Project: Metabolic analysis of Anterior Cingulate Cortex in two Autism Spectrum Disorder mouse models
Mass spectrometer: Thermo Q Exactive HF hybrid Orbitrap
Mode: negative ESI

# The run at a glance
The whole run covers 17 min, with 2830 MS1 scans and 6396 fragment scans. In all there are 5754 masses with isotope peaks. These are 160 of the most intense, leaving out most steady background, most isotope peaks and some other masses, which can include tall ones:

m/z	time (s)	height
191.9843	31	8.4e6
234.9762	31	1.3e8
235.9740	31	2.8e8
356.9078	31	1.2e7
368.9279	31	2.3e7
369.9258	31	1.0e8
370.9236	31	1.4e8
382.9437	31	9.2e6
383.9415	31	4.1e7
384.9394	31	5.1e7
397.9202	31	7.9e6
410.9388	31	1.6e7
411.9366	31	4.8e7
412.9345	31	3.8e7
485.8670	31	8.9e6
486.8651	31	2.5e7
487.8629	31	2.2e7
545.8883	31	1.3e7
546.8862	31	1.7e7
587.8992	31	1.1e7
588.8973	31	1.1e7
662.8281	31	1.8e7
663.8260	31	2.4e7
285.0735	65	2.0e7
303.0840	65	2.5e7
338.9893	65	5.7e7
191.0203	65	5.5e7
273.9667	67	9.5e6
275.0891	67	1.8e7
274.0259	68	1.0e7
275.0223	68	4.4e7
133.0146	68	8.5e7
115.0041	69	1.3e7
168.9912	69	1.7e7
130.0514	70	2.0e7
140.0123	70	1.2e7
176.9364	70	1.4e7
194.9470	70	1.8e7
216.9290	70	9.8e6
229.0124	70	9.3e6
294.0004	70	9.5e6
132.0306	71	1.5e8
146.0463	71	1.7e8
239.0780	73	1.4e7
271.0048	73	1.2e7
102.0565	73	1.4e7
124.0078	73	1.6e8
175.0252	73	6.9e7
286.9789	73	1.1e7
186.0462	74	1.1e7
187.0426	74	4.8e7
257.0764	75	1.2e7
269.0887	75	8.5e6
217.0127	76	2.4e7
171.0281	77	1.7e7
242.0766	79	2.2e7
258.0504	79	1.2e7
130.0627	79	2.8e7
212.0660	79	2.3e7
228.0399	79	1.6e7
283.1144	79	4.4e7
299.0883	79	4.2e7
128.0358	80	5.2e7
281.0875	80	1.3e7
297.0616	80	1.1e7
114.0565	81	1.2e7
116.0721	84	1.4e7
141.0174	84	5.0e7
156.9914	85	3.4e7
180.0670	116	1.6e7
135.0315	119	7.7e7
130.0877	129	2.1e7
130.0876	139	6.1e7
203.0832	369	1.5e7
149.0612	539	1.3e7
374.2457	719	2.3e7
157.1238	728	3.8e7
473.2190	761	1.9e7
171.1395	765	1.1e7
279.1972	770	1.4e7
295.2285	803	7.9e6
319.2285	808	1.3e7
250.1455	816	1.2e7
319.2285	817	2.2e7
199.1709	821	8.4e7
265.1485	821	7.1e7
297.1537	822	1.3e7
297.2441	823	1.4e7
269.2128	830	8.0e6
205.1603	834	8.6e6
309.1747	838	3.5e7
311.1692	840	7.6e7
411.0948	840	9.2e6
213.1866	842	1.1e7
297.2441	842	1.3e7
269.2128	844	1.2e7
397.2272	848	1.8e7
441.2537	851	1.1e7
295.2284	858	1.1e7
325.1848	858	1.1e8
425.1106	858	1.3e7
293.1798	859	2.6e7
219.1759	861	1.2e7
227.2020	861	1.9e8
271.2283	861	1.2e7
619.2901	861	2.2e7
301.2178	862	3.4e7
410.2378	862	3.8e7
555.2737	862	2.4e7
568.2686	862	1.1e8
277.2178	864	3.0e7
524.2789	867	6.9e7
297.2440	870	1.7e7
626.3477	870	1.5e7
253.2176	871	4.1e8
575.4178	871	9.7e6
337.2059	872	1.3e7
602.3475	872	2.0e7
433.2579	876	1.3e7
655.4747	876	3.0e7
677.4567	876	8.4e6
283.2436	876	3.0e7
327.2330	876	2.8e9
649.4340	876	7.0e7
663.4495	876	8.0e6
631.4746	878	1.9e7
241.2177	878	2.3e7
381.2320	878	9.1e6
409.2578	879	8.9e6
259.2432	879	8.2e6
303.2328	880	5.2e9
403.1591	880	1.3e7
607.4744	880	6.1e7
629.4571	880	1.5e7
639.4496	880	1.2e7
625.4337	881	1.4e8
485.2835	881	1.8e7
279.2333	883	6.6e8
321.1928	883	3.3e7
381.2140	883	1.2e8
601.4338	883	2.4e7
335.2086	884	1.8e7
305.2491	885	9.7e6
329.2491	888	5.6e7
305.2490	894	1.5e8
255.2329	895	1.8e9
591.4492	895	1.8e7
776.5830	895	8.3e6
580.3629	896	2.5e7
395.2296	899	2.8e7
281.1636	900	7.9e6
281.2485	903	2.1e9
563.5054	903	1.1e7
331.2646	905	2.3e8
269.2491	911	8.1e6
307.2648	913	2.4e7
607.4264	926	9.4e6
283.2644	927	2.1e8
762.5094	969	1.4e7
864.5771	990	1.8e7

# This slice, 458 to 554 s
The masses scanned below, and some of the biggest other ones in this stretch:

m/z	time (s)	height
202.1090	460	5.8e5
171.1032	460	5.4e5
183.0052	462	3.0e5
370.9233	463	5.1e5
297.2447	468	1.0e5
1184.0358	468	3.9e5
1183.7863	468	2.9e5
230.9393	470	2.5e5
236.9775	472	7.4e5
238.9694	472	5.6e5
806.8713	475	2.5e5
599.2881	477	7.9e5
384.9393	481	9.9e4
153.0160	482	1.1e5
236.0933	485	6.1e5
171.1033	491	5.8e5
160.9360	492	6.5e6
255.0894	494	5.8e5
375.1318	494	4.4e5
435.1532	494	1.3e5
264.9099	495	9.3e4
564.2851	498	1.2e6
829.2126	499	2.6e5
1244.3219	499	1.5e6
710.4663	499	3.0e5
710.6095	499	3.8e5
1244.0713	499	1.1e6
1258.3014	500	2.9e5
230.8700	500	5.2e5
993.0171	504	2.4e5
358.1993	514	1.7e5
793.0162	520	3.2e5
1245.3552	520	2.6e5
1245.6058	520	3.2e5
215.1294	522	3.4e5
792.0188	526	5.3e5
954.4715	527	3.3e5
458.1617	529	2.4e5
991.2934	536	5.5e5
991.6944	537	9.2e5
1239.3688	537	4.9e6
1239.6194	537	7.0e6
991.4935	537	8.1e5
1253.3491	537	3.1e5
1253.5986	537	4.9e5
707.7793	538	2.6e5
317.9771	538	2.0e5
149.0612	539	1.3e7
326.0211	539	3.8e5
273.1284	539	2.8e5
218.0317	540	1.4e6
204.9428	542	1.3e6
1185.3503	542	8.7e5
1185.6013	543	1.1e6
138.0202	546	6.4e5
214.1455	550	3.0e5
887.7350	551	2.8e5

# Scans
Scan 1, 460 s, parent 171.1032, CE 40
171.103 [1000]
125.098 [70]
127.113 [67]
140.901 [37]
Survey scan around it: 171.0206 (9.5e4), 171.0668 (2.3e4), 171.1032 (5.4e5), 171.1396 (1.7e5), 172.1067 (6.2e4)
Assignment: Composition C9H15O3-; not identified further.
Annotated peaks: 125.098 C8H13O- loss of CH2O2 | 127.113 C8H15O- loss of CO2 | 171.103 C9H15O3- (precursor)

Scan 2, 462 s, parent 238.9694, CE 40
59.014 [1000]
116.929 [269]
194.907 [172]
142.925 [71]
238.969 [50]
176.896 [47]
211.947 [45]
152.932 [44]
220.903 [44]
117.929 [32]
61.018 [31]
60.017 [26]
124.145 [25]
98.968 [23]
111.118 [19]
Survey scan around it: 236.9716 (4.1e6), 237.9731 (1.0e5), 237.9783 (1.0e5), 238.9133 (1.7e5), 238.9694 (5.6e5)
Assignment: Formula candidates: C6H7O6S2- 0.68. The first would be C6H8O6S2 as [M-H]-. Assuming C6H7O6S2-: assigned ions: 152.932 C2HO4S2-, 59.014 C2H3O2-.

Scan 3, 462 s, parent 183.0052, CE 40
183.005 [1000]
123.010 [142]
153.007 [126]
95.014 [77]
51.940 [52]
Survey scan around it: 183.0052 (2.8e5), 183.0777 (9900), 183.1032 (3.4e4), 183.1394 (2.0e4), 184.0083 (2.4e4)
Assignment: Composition C6H3N2O5-; not identified further.

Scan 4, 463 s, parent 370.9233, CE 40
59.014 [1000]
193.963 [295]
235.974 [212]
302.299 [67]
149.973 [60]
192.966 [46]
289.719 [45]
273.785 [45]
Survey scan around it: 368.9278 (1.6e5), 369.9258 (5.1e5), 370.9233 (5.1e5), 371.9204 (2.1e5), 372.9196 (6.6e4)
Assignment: Reads as inorganic or metal-containing ion.

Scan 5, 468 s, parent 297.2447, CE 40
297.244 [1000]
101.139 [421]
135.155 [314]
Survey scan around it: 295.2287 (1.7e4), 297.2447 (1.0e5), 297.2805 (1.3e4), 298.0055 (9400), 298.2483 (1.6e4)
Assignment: Ion formula probably C18H33O3-. A better scan would help confirm this.

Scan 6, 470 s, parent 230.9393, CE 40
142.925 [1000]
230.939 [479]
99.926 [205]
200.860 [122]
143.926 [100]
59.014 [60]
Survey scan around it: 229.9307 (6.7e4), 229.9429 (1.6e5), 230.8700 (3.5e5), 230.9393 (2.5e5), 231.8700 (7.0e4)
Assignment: Reads as inorganic or metal-containing ion. The spectrum may be mixed.

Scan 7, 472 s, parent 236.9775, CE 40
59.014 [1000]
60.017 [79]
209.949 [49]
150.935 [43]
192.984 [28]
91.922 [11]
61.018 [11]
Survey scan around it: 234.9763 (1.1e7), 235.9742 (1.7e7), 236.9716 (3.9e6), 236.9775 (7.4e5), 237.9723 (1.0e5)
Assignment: Formula candidates: C7H10BrO4- 0.11. The spectrum may be mixed.

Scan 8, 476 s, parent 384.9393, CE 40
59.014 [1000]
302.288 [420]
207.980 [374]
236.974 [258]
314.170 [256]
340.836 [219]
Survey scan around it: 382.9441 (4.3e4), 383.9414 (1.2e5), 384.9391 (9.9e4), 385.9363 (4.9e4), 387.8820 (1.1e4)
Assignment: Reads as inorganic or metal-containing ion. A better scan would help confirm this.

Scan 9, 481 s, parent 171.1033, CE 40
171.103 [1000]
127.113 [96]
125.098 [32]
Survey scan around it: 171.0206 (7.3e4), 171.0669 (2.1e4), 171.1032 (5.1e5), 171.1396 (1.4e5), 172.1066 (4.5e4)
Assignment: Composition C9H15O3-; not identified further.
Annotated peaks: 125.098 C8H13O- loss of CH2O2 | 127.113 C8H15O- loss of CO2 | 171.103 C9H15O3- (precursor)

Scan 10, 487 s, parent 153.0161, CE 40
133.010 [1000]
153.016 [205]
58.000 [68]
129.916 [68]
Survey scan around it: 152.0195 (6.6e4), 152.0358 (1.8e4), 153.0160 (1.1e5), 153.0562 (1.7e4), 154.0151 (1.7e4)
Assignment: Ion formula probably C8H3F2O-.

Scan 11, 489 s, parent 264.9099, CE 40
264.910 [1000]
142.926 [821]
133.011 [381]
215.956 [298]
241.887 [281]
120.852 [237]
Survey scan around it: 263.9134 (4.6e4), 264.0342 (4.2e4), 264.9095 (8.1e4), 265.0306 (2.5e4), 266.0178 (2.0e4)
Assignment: Reads as inorganic or metal-containing ion.

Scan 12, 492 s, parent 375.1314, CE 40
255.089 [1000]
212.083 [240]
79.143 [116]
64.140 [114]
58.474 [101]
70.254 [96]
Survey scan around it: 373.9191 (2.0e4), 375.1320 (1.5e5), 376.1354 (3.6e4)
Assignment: Likely Riboflavin, Cc1cc2nc3c(=O)[nH]c(=O)nc-3n(CC(O)C(O)C(O)CO)c2cc1C (C17H20N4O6, [M-H]-).
Annotated peaks: 212.083 C12H10N3O- loss of C5H9NO5
Possible structures for C17H20N4O6 [M-H]- (probability): 83% Riboflavin, Cc1cc2nc3c(=O)[nH]c(=O)nc-3n(CC(O)C(O)C(O)CO)c2cc1C | 17% something else

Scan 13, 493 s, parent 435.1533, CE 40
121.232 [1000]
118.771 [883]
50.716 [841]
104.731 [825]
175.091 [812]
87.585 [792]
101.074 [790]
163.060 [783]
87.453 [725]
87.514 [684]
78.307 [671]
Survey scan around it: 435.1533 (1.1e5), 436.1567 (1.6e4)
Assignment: Appears at about the same time as scan 12, and the two masses fit one molecule, C17H20N4O6, as [M-H]- there and [M+CH3COO]- here. That would make the ion C19H23N4O8-.

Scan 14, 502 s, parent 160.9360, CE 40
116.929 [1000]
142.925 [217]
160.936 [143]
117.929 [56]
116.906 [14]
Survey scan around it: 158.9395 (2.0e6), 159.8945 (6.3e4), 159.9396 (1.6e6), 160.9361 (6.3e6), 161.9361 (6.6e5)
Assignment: Reads as inorganic or metal-containing ion.

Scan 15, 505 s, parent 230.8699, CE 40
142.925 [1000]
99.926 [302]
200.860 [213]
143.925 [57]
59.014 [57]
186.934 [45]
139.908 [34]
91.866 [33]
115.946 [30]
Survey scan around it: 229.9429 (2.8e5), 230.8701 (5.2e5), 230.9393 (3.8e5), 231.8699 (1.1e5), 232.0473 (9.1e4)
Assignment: Reads as inorganic or metal-containing ion.

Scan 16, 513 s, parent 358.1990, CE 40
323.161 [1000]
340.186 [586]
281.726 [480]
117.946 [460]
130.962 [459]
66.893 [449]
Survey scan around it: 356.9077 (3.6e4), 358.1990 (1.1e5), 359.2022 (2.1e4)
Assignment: Ion formula probably C16H28N3O6-. A better scan would help confirm this. Some main peaks are unassigned, so the spectrum may be mixed.

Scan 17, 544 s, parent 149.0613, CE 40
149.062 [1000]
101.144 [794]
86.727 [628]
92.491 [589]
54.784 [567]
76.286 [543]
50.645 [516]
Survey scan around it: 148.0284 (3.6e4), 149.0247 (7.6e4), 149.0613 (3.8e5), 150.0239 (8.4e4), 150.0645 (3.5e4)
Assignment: Ion formula probably C9H9O2-. A better scan would help confirm this. Some main peaks are unassigned, so the spectrum may be mixed.

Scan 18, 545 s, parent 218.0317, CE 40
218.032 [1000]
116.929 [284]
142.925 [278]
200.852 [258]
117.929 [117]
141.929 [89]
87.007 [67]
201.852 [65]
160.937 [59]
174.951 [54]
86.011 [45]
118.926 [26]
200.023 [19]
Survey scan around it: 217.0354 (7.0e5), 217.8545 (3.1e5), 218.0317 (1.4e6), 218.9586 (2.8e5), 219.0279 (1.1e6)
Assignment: Reads as inorganic or metal-containing ion.

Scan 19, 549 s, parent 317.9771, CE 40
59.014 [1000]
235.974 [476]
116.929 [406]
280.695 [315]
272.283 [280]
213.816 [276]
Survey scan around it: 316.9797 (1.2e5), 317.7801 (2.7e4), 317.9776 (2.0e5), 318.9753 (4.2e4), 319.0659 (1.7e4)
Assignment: Likely salt cluster ion: C6H11NO8PNaK-.

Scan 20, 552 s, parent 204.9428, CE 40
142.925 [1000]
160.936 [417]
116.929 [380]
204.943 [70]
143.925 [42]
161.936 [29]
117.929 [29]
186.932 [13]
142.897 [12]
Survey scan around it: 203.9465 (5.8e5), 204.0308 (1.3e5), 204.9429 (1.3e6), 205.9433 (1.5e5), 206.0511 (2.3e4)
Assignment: Reads as inorganic or metal-containing ion.

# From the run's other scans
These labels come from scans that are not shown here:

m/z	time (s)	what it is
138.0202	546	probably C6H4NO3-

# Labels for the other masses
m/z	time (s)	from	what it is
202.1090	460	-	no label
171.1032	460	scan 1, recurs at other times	C9H15O3- (perhaps background, or a peak's tail)
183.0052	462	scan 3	probably C6H3N2O5-
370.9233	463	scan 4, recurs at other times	probably an inorganic or metal-containing ion (perhaps background, or a peak's tail)
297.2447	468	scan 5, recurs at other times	tentatively C18H33O3- (perhaps background, or a peak's tail)
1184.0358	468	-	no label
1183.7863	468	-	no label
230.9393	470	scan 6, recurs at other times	probably an inorganic or metal-containing ion (perhaps background, or a peak's tail)
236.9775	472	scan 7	no label
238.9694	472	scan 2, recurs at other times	no label (perhaps background, or a peak's tail)
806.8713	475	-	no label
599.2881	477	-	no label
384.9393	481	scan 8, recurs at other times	probably an inorganic or metal-containing ion (perhaps background, or a peak's tail)
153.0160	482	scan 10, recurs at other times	tentatively C8H3F2O- (perhaps background, or a peak's tail)
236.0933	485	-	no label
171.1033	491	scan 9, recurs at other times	C9H15O3- (perhaps background, or a peak's tail)
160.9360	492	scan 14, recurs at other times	probably an inorganic or metal-containing ion (perhaps background, or a peak's tail)
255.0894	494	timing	probably an in-source fragment of the molecule that gives 375.1318 (likely Riboflavin)
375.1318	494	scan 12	likely Riboflavin, C17H20N4O6 [M-H]-
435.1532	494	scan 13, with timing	probably [M+CH3COO]- of the molecule that gives 375.1318 (likely Riboflavin)
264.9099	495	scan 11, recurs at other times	probably an inorganic or metal-containing ion (perhaps background, or a peak's tail)
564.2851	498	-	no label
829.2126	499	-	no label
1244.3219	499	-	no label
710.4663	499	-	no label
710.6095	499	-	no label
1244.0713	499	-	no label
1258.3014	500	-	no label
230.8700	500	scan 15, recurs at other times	probably an inorganic or metal-containing ion (perhaps background, or a peak's tail)
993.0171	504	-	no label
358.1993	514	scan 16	tentatively C16H28N3O6- (the spectrum may be mixed)
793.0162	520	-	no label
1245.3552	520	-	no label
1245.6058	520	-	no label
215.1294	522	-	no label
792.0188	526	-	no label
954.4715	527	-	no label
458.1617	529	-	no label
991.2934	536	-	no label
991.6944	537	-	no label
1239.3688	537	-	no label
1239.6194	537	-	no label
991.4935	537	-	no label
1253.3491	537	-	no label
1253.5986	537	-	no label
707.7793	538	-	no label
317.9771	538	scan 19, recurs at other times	probably a salt cluster ion (perhaps background, or a peak's tail)
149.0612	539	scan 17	tentatively C9H9O2- (the spectrum may be mixed)
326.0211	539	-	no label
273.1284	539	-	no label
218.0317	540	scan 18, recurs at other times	probably an inorganic or metal-containing ion (perhaps background, or a peak's tail)
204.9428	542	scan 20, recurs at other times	probably an inorganic or metal-containing ion (perhaps background, or a peak's tail)
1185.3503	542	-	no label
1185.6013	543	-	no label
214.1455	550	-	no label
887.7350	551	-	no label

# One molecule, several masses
- At 494 s, 3 masses probably come from one molecule, likely Riboflavin (C17H20N4O6): 375.1318 [M-H]-, 435.1532 [M+CH3COO]- and 255.0894 fragment.